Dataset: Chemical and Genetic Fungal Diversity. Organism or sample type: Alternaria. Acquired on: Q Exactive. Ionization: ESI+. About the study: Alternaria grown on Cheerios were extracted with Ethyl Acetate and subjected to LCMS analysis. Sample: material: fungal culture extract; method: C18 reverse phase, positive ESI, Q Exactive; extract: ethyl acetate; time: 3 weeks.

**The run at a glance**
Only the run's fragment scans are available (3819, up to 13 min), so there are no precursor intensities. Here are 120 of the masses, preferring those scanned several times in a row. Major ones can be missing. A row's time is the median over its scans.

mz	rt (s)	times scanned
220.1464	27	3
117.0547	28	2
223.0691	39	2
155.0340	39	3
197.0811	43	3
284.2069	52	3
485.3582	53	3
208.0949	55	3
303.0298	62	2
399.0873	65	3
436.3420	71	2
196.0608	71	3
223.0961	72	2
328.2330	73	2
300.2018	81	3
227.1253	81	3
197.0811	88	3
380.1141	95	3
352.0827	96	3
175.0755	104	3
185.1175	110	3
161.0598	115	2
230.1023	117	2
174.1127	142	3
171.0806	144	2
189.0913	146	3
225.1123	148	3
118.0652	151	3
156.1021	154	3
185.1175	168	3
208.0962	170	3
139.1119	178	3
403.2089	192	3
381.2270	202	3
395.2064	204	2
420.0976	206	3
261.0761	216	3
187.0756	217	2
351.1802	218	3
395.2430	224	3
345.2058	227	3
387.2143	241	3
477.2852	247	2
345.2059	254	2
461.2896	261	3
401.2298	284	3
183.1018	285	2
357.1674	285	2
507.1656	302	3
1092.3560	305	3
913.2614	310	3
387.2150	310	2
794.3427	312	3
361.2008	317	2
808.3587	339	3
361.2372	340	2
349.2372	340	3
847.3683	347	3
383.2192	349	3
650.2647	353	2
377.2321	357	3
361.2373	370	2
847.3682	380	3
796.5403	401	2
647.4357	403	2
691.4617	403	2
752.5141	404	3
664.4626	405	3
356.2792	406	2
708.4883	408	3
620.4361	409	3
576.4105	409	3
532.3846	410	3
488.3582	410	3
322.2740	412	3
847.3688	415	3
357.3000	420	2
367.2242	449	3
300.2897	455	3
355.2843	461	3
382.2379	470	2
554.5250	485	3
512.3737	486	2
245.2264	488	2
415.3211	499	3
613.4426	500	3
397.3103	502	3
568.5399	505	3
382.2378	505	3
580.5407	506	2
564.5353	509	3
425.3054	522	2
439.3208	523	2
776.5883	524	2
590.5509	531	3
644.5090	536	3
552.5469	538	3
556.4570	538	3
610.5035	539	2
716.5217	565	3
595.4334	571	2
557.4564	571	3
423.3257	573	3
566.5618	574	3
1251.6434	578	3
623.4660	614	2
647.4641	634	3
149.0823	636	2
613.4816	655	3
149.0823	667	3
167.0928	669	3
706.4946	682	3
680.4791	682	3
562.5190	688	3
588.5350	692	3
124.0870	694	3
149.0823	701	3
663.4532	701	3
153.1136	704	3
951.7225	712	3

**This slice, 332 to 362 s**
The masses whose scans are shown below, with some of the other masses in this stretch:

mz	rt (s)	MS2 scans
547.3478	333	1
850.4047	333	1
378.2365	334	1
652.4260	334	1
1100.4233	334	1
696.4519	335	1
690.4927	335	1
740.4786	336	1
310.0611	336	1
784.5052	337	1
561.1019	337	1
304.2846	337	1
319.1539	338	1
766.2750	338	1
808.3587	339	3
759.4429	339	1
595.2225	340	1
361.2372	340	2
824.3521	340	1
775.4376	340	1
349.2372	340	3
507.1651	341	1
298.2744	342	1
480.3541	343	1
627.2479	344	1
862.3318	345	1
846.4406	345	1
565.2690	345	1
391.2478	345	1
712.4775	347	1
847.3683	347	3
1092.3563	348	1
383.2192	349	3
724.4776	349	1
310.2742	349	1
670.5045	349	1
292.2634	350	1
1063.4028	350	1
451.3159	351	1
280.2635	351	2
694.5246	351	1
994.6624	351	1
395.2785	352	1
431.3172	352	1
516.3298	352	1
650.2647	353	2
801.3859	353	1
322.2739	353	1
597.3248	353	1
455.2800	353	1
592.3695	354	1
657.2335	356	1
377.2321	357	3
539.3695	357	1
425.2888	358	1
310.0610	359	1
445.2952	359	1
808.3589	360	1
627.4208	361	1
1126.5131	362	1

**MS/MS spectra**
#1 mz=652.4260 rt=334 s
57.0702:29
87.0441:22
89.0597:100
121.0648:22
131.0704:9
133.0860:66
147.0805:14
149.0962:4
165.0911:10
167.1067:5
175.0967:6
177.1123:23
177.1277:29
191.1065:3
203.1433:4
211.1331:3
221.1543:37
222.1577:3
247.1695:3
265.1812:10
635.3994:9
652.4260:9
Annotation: C32H62NO12+; most likely C32H58O12 as [M+NH4]+. No structure assigned. Class: Benzene and substituted derivatives.
Structure candidates for C32H58O12 [M+NH4]+, most likely first:
- CC(C)(C)c1ccc(OCCOCCOCCOCCOCCOCCOCCOCCOCCOCCOCCO)cc1 (in silico): 22%
- other: 78%
Fragment ions:
- 57.0702 C4H9+
- 87.0441 C4H7O2+
- 89.0597 C4H9O2+
- 121.0648 C8H9O+
- 131.0704 C6H11O3+
- 133.0860 C6H13O3+
- 147.0805 C10H11O+
- 149.0962 C10H13O+
- 165.0911 C10H13O2+
- 167.1067 C10H15O2+
- 175.0967 C8H15O4+
- 177.1123 C8H17O4+
- 177.1277 C12H17O+
- 221.1543 C14H21O2+
- 635.3994 C32H59O12+ (loss of NH3)
- 652.4260 precursor

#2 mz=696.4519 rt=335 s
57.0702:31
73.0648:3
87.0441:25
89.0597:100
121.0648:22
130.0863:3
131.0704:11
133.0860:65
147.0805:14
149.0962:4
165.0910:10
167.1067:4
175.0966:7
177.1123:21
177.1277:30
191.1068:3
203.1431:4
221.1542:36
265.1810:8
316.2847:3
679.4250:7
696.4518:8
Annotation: C34H66NO13+; most likely C34H62O13 as [M+NH4]+. No structure assigned. Class: Benzene and substituted derivatives.
Structure candidates for C34H62O13 [M+NH4]+, most likely first:
- CC(C)(C)c1ccc(OCCOCCOCCOCCOCCOCCOCCOCCOCCOCCOCCOCCO)cc1 (in silico): 19%
- Cc1ccc(C(C)C)c(OCCOCCOCCOCCOCCOCCOCCOCCOCCOCCOCCOCCO)c1: 4%
- other: 77%
Fragment ions:
- 57.0702 C4H9+
- 87.0441 C4H7O2+
- 89.0597 C4H9O2+
- 121.0648 C8H9O+
- 131.0704 C6H11O3+
- 133.0860 C6H13O3+
- 147.0805 C10H11O+
- 149.0962 C10H13O+
- 165.0910 C10H13O2+
- 167.1067 C10H15O2+
- 175.0966 C8H15O4+
- 177.1123 C8H17O4+
- 177.1277 C12H17O+
- 221.1542 C14H21O2+
- 679.4250 C34H63O13+ (loss of NH3)
- 696.4518 precursor

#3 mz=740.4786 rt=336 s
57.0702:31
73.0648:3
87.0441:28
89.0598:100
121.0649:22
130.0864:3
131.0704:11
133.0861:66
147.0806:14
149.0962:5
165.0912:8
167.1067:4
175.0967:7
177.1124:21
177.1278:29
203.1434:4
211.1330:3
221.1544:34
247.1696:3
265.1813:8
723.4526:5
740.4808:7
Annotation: C36H70NO14+; most likely C36H66O14 as [M+NH4]+. No structure assigned. Class: Benzene and substituted derivatives.
Structure candidates for C36H66O14 [M+NH4]+, most likely first:
- CC(C)(C)c1ccc(OCCOCCOCCOCCOCCOCCOCCOCCOCCOCCOCCOCCOCCO)cc1 (in silico): 16%
- CCCCc1ccc(OCCOCCOCCOCCOCCOCCOCCOCCOCCOCCOCCOCCOCCO)cc1: 7%
- other: 77%
Fragment ions:
- 57.0702 C4H9+
- 87.0441 C4H7O2+
- 89.0598 C4H9O2+
- 121.0649 C8H9O+
- 131.0704 C6H11O3+
- 133.0861 C6H13O3+
- 147.0806 C10H11O+
- 149.0962 C10H13O+
- 165.0912 C10H13O2+
- 167.1067 C10H15O2+
- 175.0967 C8H15O4+
- 177.1124 C8H17O4+
- 177.1278 C12H17O+
- 203.1434 C14H19O+
- 221.1544 C14H21O2+
- 723.4526 C36H67O14+ (loss of NH3)
- 740.4808 precursor

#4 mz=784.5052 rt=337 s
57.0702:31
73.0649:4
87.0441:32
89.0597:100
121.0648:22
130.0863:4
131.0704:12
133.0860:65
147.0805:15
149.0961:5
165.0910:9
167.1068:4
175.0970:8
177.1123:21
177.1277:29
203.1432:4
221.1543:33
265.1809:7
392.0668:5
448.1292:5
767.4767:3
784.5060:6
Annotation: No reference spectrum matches. Formula: undetermined. Low-mass fragments fit 133.0860 C6H13O3+, 131.0704 C6H11O3+, 121.0648 C8H9O+, 89.0597 C4H9O2+, 87.0441 C4H7O2+, 57.0702 C4H9+.

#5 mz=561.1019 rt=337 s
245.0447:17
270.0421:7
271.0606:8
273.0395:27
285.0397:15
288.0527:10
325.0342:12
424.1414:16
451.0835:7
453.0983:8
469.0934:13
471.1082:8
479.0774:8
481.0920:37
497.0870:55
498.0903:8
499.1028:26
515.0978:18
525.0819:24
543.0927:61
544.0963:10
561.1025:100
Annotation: C29H21O12+; most likely C29H20O12 as [M+H]+. No structure assigned.
Structure candidates for C29H20O12 [M+H]+, most likely first:
- Alternarlactone B, COc1cc(O)c2c(c1)C1=CC(=O)C3(O)Oc4c(O)cc5oc(=O)c6c(O)cc(OC)cc6c5c4C3C1(C)OC2=O: 13%
- Verrulactone E, COc1cc(O)c2c(c1)C1=CC(=O)C3(O)c4c(OC)cc(O)c5c(=O)oc6cc(O)c(O)c(c6c45)C3C1(C)OC2=O: 10%
- other: 77%
Fragment ions:
- 245.0447 C13H9O5+
- 271.0606 C15H11O5+
- 273.0395 C14H9O6+
- 285.0397 C15H9O6+
- 325.0342 C17H9O7+
- 453.0983 C27H17O7+ (loss of C2H4O5)
- 469.0934 C27H17O8+ (loss of C2H4O4)
- 471.1082 C27H19O8+ (loss of C2H2O4)
- 479.0774 C28H15O8+
- 481.0920 C28H17O8+ (loss of CH4O4)
- 497.0870 C28H17O9+ (loss of CH2O2 + H2O)
- 499.1028 C28H19O9+ (loss of CH2O3)
- 515.0978 C28H19O10+ (loss of CH2O2)
- 525.0819 C29H17O10+ (loss of 2 H2O)
- 543.0927 C29H19O11+ (loss of H2O)
- 561.1025 precursor

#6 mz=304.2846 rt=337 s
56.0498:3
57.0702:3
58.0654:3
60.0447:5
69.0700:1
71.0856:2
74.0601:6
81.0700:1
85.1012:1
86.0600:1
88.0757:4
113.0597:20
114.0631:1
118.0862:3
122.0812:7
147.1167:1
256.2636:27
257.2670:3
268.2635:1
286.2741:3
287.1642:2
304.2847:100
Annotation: Composition C17H38NO3+; not identified further. Class: Organonitrogen compounds.
Fragment ions:
- 56.0498 C3H6N+
- 57.0702 C4H9+
- 58.0654 C3H8N+
- 60.0447 C2H6NO+
- 71.0856 C5H11+
- 74.0601 C3H8NO+
- 85.1012 C6H13+
- 88.0757 C4H10NO+
- 113.0597 C6H9O2+
- 118.0862 C5H12NO2+ (loss of C12H26O)
- 122.0812 C4H12NO3+ (loss of C13H26)
- 256.2636 C16H34NO+ (loss of CH4O2)
- 286.2741 C17H36NO2+ (loss of H2O)
- 304.2847 precursor

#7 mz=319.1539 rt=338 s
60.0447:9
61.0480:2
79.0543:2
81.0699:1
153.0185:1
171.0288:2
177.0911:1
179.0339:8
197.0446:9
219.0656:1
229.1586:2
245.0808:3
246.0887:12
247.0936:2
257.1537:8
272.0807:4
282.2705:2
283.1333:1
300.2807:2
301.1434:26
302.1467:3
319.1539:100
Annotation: C18H23O5+; most likely C18H22O5 as [M+H]+. No structure assigned.
Fragment ions:
- 79.0543 C6H7+
- 81.0699 C6H9+
- 153.0185 C7H5O4+ (loss of C11H18O)
- 171.0288 C7H7O5+ (loss of C11H16)
- 177.0911 C11H13O2+ (loss of C7H10O3)
- 179.0339 C9H7O4+ (loss of C9H16O)
- 197.0446 C9H9O5+ (loss of C9H14)
- 219.0656 C12H11O4+ (loss of C6H12O)
- 229.1586 C16H21O+ (loss of C2H2O4)
- 245.0808 C14H13O4+ (loss of C4H10O)
- 246.0887 C14H14O4+•
- 257.1537 C17H21O2+ (loss of CH2O3)
- 283.1333 C18H19O3+ (loss of 2 H2O)
- 301.1434 C18H21O4+ (loss of H2O)
- 319.1539 precursor

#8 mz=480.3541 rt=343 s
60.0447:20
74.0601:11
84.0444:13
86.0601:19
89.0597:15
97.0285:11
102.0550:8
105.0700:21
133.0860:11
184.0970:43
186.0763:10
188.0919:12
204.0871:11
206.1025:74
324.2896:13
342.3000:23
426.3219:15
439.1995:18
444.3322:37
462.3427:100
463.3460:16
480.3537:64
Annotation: C24H50NO8+; most likely C24H49NO8 as [M+H]+. No structure assigned.
Fragment ions:
- 60.0447 C2H6NO+
- 74.0601 C3H8NO+
- 84.0444 C4H6NO+
- 86.0601 C4H8NO+
- 89.0597 C4H9O2+
- 97.0285 C5H5O2+
- 102.0550 C4H8NO2+
- 105.0700 C8H9+
- 133.0860 C6H13O3+
- 184.0970 C9H14NO3+
- 186.0763 C8H12NO4+
- 188.0919 C8H14NO4+
- 204.0871 C8H14NO5+
- 206.1025 C8H16NO5+
- 342.3000 C20H40NO3+ (loss of C4H10O5)
- 426.3219 C24H44NO5+ (loss of 3 H2O)
- 444.3322 C24H46NO6+ (loss of 2 H2O)
- 462.3427 C24H48NO7+ (loss of H2O)
- 480.3537 precursor

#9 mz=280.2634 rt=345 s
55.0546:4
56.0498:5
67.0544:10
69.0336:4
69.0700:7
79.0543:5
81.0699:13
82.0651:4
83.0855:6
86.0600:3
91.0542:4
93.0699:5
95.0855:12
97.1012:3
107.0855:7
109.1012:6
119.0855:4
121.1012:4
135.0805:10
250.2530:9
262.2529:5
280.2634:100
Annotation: Composition C18H34NO+; not identified further.
Fragment ions:
- 55.0546 C4H7+
- 56.0498 C3H6N+
- 67.0544 C5H7+
- 69.0336 C4H5O+
- 69.0700 C5H9+
- 79.0543 C6H7+
- 81.0699 C6H9+ (loss of C12H25NO)
- 82.0651 C5H8N+ (loss of C13H26O)
- 83.0855 C6H11+ (loss of C12H23NO)
- 86.0600 C4H8NO+ (loss of C14H26)
- 91.0542 C7H7+
- 93.0699 C7H9+ (loss of C11H25NO)
- 95.0855 C7H11+ (loss of C11H23NO)
- 97.1012 C7H13+ (loss of C11H21NO)
- 107.0855 C8H11+ (loss of C10H23NO)
- 109.1012 C8H13+ (loss of C10H21NO)
- 119.0855 C9H11+
- 135.0805 C9H11O+
- 250.2530 C17H32N+ (loss of CH2O)
- 262.2529 C18H32N+ (loss of H2O)
- 280.2634 precursor

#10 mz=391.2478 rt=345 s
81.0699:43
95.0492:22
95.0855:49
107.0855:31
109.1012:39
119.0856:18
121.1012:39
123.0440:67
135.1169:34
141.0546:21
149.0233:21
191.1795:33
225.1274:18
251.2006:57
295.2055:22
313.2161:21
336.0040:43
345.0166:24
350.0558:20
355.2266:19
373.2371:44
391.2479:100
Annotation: Composition C23H35O5+; not identified further. Class: Prenol lipids.
Fragment ions:
- 81.0699 C6H9+
- 95.0492 C6H7O+
- 95.0855 C7H11+
- 107.0855 C8H11+
- 109.1012 C8H13+
- 119.0856 C9H11+
- 123.0440 C7H7O2+
- 135.1169 C10H15+
- 141.0546 C7H9O3+
- 149.0233 C8H5O3+
- 191.1795 C14H23+
- 251.2006 C16H27O2+ (loss of C7H8O3)
- 295.2055 C21H27O+
- 313.2161 C21H29O2+ (loss of C2H6O3)
- 355.2266 C23H31O3+ (loss of 2 H2O)
- 373.2371 C23H33O4+ (loss of H2O)
- 391.2479 precursor

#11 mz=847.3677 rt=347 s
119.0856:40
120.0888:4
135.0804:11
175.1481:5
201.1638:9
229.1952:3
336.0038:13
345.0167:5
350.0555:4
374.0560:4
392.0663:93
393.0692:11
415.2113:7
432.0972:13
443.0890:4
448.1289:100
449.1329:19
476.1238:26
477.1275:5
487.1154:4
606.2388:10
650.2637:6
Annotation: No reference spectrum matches. Formula: undetermined. Low-mass fragments fit 135.0804 C9H11O+, 119.0856 C9H11+.

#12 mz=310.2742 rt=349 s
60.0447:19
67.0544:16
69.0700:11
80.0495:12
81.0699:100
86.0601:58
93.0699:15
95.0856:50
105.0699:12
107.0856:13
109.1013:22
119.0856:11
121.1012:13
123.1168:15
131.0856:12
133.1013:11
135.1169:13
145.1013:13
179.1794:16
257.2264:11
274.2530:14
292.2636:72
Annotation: Composition C19H36NO2+; not identified further.
Fragment ions:
- 60.0447 C2H6NO+
- 67.0544 C5H7+
- 69.0700 C5H9+
- 80.0495 C5H6N+
- 81.0699 C6H9+
- 86.0601 C4H8NO+
- 93.0699 C7H9+
- 95.0856 C7H11+
- 105.0699 C8H9+
- 107.0856 C8H11+
- 109.1013 C8H13+
- 119.0856 C9H11+
- 123.1168 C9H15+ (loss of C10H21NO2)
- 131.0856 C10H11+
- 133.1013 C10H13+
- 135.1169 C10H15+ (loss of C9H21NO2)
- 145.1013 C11H13+
- 179.1794 C13H23+ (loss of C6H13NO2)
- 257.2264 C19H29+ (loss of 2 H2O + NH3)
- 274.2530 C19H32N+ (loss of 2 H2O)
- 292.2636 C19H34NO+ (loss of H2O)

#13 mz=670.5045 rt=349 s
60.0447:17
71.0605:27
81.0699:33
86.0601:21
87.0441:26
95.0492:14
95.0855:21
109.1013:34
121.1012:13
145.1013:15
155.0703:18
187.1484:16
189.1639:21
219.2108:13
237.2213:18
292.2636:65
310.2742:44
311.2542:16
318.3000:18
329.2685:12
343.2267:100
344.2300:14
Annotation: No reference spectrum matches. Formula candidates: C41H68NO6+, score 0.72. Under C41H68NO6+: assigned ions: 343.2267 C22H31O3+, 329.2685 C19H37O4+, 318.3000 C18H40NO3+, 310.2742 C19H36NO2+, 292.2636 C19H34NO+, 237.2213 C16H29O+, 219.2108 C16H27+, 189.1639 C14H21+, 187.1484 C14H19+, 155.0703 C8H11O3+, 145.1013 C11H13+, 109.1013 C8H13+, 95.0855 C7H11+, 95.0492 C6H7O+, 87.0441 C4H7O2+, 81.0699 C6H9+.

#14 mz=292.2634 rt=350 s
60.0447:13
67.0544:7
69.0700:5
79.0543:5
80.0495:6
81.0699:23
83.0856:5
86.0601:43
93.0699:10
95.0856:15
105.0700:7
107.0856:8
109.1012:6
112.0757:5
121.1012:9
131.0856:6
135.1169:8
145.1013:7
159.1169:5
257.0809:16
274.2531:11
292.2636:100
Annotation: Composition C19H34NO+; not identified further.
Fragment ions:
- 60.0447 C2H6NO+
- 67.0544 C5H7+
- 69.0700 C5H9+
- 79.0543 C6H7+
- 80.0495 C5H6N+
- 81.0699 C6H9+
- 83.0856 C6H11+
- 86.0601 C4H8NO+
- 93.0699 C7H9+ (loss of C12H25NO)
- 95.0856 C7H11+ (loss of C12H23NO)
- 105.0700 C8H9+ (loss of C11H25NO)
- 107.0856 C8H11+ (loss of C11H23NO)
- 109.1012 C8H13+ (loss of C11H21NO)
- 112.0757 C6H10NO+ (loss of C13H24)
- 131.0856 C10H11+
- 135.1169 C10H15+ (loss of C9H19NO)
- 145.1013 C11H13+
- 159.1169 C12H15+
- 274.2531 C19H32N+ (loss of H2O)
- 292.2636 precursor

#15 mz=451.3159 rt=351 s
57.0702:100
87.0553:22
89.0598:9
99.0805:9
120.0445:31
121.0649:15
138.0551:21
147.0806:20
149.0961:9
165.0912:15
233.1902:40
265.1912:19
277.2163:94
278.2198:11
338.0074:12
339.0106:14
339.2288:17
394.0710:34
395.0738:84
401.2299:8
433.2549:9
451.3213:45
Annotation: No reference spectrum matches. Formula: undetermined. Low-mass fragments fit 165.0912 C10H13O2+, 149.0961 C10H13O+, 138.0551 C7H8NO2+, 121.0649 C8H9O+, 99.0805 C6H11O+, 89.0598 C4H9O2+, 87.0553 C3H7N2O+, 57.0702 C4H9+.

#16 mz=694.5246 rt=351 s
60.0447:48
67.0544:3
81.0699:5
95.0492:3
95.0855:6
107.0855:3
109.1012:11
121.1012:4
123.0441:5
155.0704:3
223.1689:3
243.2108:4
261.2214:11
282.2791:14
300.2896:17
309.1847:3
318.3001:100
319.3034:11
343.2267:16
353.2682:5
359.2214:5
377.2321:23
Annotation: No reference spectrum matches. Formula candidates: C40H72NO8+, score 0.73. The first would be C40H71NO8 as [M+H]+. Under C40H72NO8+: fragment formulas: 377.2321 C22H33O5+, 359.2214 C22H31O4+, 353.2682 C21H37O4+, 343.2267 C22H31O3+, 318.3001 C18H40NO3+, 300.2896 C18H38NO2+, 282.2791 C18H36NO+, 261.2214 C18H29O+, 123.0441 C7H7O2+, 109.1012 C8H13+, 95.0855 C7H11+, 81.0699 C6H9+, 60.0447 C2H6NO+.

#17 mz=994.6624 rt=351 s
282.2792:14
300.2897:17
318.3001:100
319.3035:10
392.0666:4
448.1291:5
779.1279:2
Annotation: C58H92NO12+; most likely C29H44O6 as [2M+NH4]+. No structure assigned. Another ion of the same compound would help confirm this.
Fragment ions:
- 282.2792 C18H36NO+
- 300.2897 C18H38NO2+
- 318.3001 C18H40NO3+

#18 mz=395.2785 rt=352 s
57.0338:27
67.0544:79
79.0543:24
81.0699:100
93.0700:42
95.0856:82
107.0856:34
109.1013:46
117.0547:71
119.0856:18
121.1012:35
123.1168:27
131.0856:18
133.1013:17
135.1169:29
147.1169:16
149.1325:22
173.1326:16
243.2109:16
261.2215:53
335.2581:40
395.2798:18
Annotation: Composition C23H39O5+; not identified further. Class: Glycerolipids.
Fragment ions:
- 57.0338 C3H5O+
- 67.0544 C5H7+
- 79.0543 C6H7+
- 81.0699 C6H9+
- 93.0700 C7H9+
- 95.0856 C7H11+
- 107.0856 C8H11+
- 109.1013 C8H13+
- 117.0547 C5H9O3+
- 119.0856 C9H11+
- 123.1168 C9H15+
- 131.0856 C10H11+
- 133.1013 C10H13+
- 135.1169 C10H15+
- 147.1169 C11H15+
- 149.1325 C11H17+
- 173.1326 C13H17+
- 243.2109 C18H27+ (loss of C5H12O5)
- 261.2215 C18H29O+ (loss of C5H10O4)
- 335.2581 C21H35O3+ (loss of C2H4O2)
- 395.2798 precursor

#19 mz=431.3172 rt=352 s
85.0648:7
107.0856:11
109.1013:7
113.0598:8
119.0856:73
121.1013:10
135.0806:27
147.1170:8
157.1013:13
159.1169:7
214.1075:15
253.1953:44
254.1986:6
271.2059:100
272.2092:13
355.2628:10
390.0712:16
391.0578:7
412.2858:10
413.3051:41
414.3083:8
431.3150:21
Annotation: C27H43O4+; most likely C27H42O4 as [M+H]+. No structure assigned. Class: Steroids and steroid derivatives.
Fragment ions:
- 85.0648 C5H9O+
- 107.0856 C8H11+
- 109.1013 C8H13+
- 113.0598 C6H9O2+
- 119.0856 C9H11+
- 135.0806 C9H11O+
- 147.1170 C11H15+
- 157.1013 C12H13+
- 159.1169 C12H15+
- 253.1953 C19H25+ (loss of C8H18O4)
- 271.2059 C19H27O+ (loss of C8H16O3)
- 355.2628 C24H35O2+ (loss of C3H8O2)
- 413.3051 C27H41O3+ (loss of H2O)
- 431.3150 precursor

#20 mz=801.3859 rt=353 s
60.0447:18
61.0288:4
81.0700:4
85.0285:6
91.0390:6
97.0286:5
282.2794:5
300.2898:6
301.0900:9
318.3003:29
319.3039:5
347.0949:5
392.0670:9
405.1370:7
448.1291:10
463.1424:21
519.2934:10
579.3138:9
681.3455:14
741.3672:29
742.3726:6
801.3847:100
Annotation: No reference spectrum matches. Formula: undetermined. Low-mass fragments fit 97.0286 C5H5O2+, 91.0390 C3H7O3+, 85.0285 C4H5O2+, 81.0700 C6H9+, 61.0288 C2H5O2+, 60.0447 C2H6NO+.

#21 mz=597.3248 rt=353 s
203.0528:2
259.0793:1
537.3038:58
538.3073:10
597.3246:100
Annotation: C29H50NaO11+; most likely C29H50O11 as [M+Na]+. No structure assigned.
Fragment ions:
- 537.3038 C27H46NaO9+ (loss of C2H4O2)
- 597.3246 precursor

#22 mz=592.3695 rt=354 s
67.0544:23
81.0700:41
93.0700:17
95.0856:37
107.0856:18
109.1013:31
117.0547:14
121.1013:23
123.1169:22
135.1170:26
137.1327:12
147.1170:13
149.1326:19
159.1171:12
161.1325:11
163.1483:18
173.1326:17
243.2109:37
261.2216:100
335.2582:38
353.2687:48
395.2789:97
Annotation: Appears at about the same time as scan 21, and the two masses fit one molecule, C29H50O11, as [M+Na]+ there and [M+NH4]+ here. That would make the ion C29H54NO11+.
Fragment ions:
- 67.0544 C5H7+
- 81.0700 C6H9+
- 93.0700 C7H9+
- 95.0856 C7H11+
- 107.0856 C8H11+
- 109.1013 C8H13+
- 117.0547 C5H9O3+
- 123.1169 C9H15+
- 135.1170 C10H15+
- 137.1327 C10H17+
- 147.1170 C11H15+
- 149.1326 C11H17+
- 159.1171 C12H15+
- 161.1325 C12H17+
- 163.1483 C12H19+
- 173.1326 C13H17+
- 243.2109 C18H27+
- 261.2216 C18H29O+
- 335.2582 C21H35O3+
- 353.2687 C21H37O4+
- 395.2789 C23H39O5+ (loss of C6H15NO6)

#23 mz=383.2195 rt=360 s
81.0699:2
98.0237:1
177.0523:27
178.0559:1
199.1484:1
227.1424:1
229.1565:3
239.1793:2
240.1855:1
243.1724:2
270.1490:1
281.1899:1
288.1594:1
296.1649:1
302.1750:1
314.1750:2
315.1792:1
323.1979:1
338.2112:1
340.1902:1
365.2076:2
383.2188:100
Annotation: C22H32NaO4+; most likely C22H32O4 as [M+Na]+. No structure assigned.
Fragment ions:
- 81.0699 C6H9+
- 177.0523 C8H10NaO3+
- 229.1565 C14H22NaO+ (loss of C8H10O3)
- 239.1793 C18H23+ (loss of C4H9NaO4)
- 243.1724 C15H24NaO+ (loss of C7H8O3)
- 383.2188 precursor

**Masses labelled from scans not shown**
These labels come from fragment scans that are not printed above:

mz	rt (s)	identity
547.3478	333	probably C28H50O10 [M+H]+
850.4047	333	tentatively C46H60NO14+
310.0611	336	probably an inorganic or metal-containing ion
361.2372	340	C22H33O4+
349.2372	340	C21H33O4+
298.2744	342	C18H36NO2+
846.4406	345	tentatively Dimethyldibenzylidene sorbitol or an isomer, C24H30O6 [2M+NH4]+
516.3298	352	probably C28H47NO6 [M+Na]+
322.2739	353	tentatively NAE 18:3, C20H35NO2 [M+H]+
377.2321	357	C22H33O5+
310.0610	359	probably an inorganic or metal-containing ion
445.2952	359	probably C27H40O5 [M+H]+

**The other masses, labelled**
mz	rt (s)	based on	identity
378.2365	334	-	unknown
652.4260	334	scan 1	probably C32H58O12 [M+NH4]+
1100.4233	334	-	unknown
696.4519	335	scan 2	probably C34H62O13 [M+NH4]+
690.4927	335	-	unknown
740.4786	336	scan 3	probably C36H66O14 [M+NH4]+
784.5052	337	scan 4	unknown
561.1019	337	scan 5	probably C29H20O12 [M+H]+
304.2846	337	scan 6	C17H38NO3+
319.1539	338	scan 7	probably C18H22O5 [M+H]+
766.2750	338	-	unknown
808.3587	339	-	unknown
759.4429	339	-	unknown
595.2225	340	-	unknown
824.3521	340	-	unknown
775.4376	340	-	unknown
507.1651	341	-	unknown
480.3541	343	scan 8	probably C24H49NO8 [M+H]+
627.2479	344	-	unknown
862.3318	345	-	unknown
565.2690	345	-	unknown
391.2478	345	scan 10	C23H35O5+
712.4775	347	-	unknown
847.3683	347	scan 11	unknown
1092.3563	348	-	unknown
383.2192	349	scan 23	probably C22H32O4 [M+Na]+
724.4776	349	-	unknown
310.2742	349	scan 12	C19H36NO2+
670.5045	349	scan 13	unknown
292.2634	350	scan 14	C19H34NO+
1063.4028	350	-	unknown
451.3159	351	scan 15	unknown
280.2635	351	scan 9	C18H34NO+
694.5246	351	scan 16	unknown
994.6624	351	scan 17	probably C29H44O6 [2M+NH4]+
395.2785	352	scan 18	C23H39O5+
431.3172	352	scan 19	probably C27H42O4 [M+H]+
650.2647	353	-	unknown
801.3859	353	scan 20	unknown
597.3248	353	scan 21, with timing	probably [M+Na]+ of the molecule that gives 592.3695 (C29H50O11)
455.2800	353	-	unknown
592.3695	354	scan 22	probably C29H50O11 [M+NH4]+
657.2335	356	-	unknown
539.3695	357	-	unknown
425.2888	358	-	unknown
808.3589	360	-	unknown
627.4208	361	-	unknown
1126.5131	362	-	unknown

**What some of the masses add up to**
- At 354 s, 2 masses probably come from one molecule, C29H50O11: 592.3695 [M+NH4]+ and 597.3248 [M+Na]+.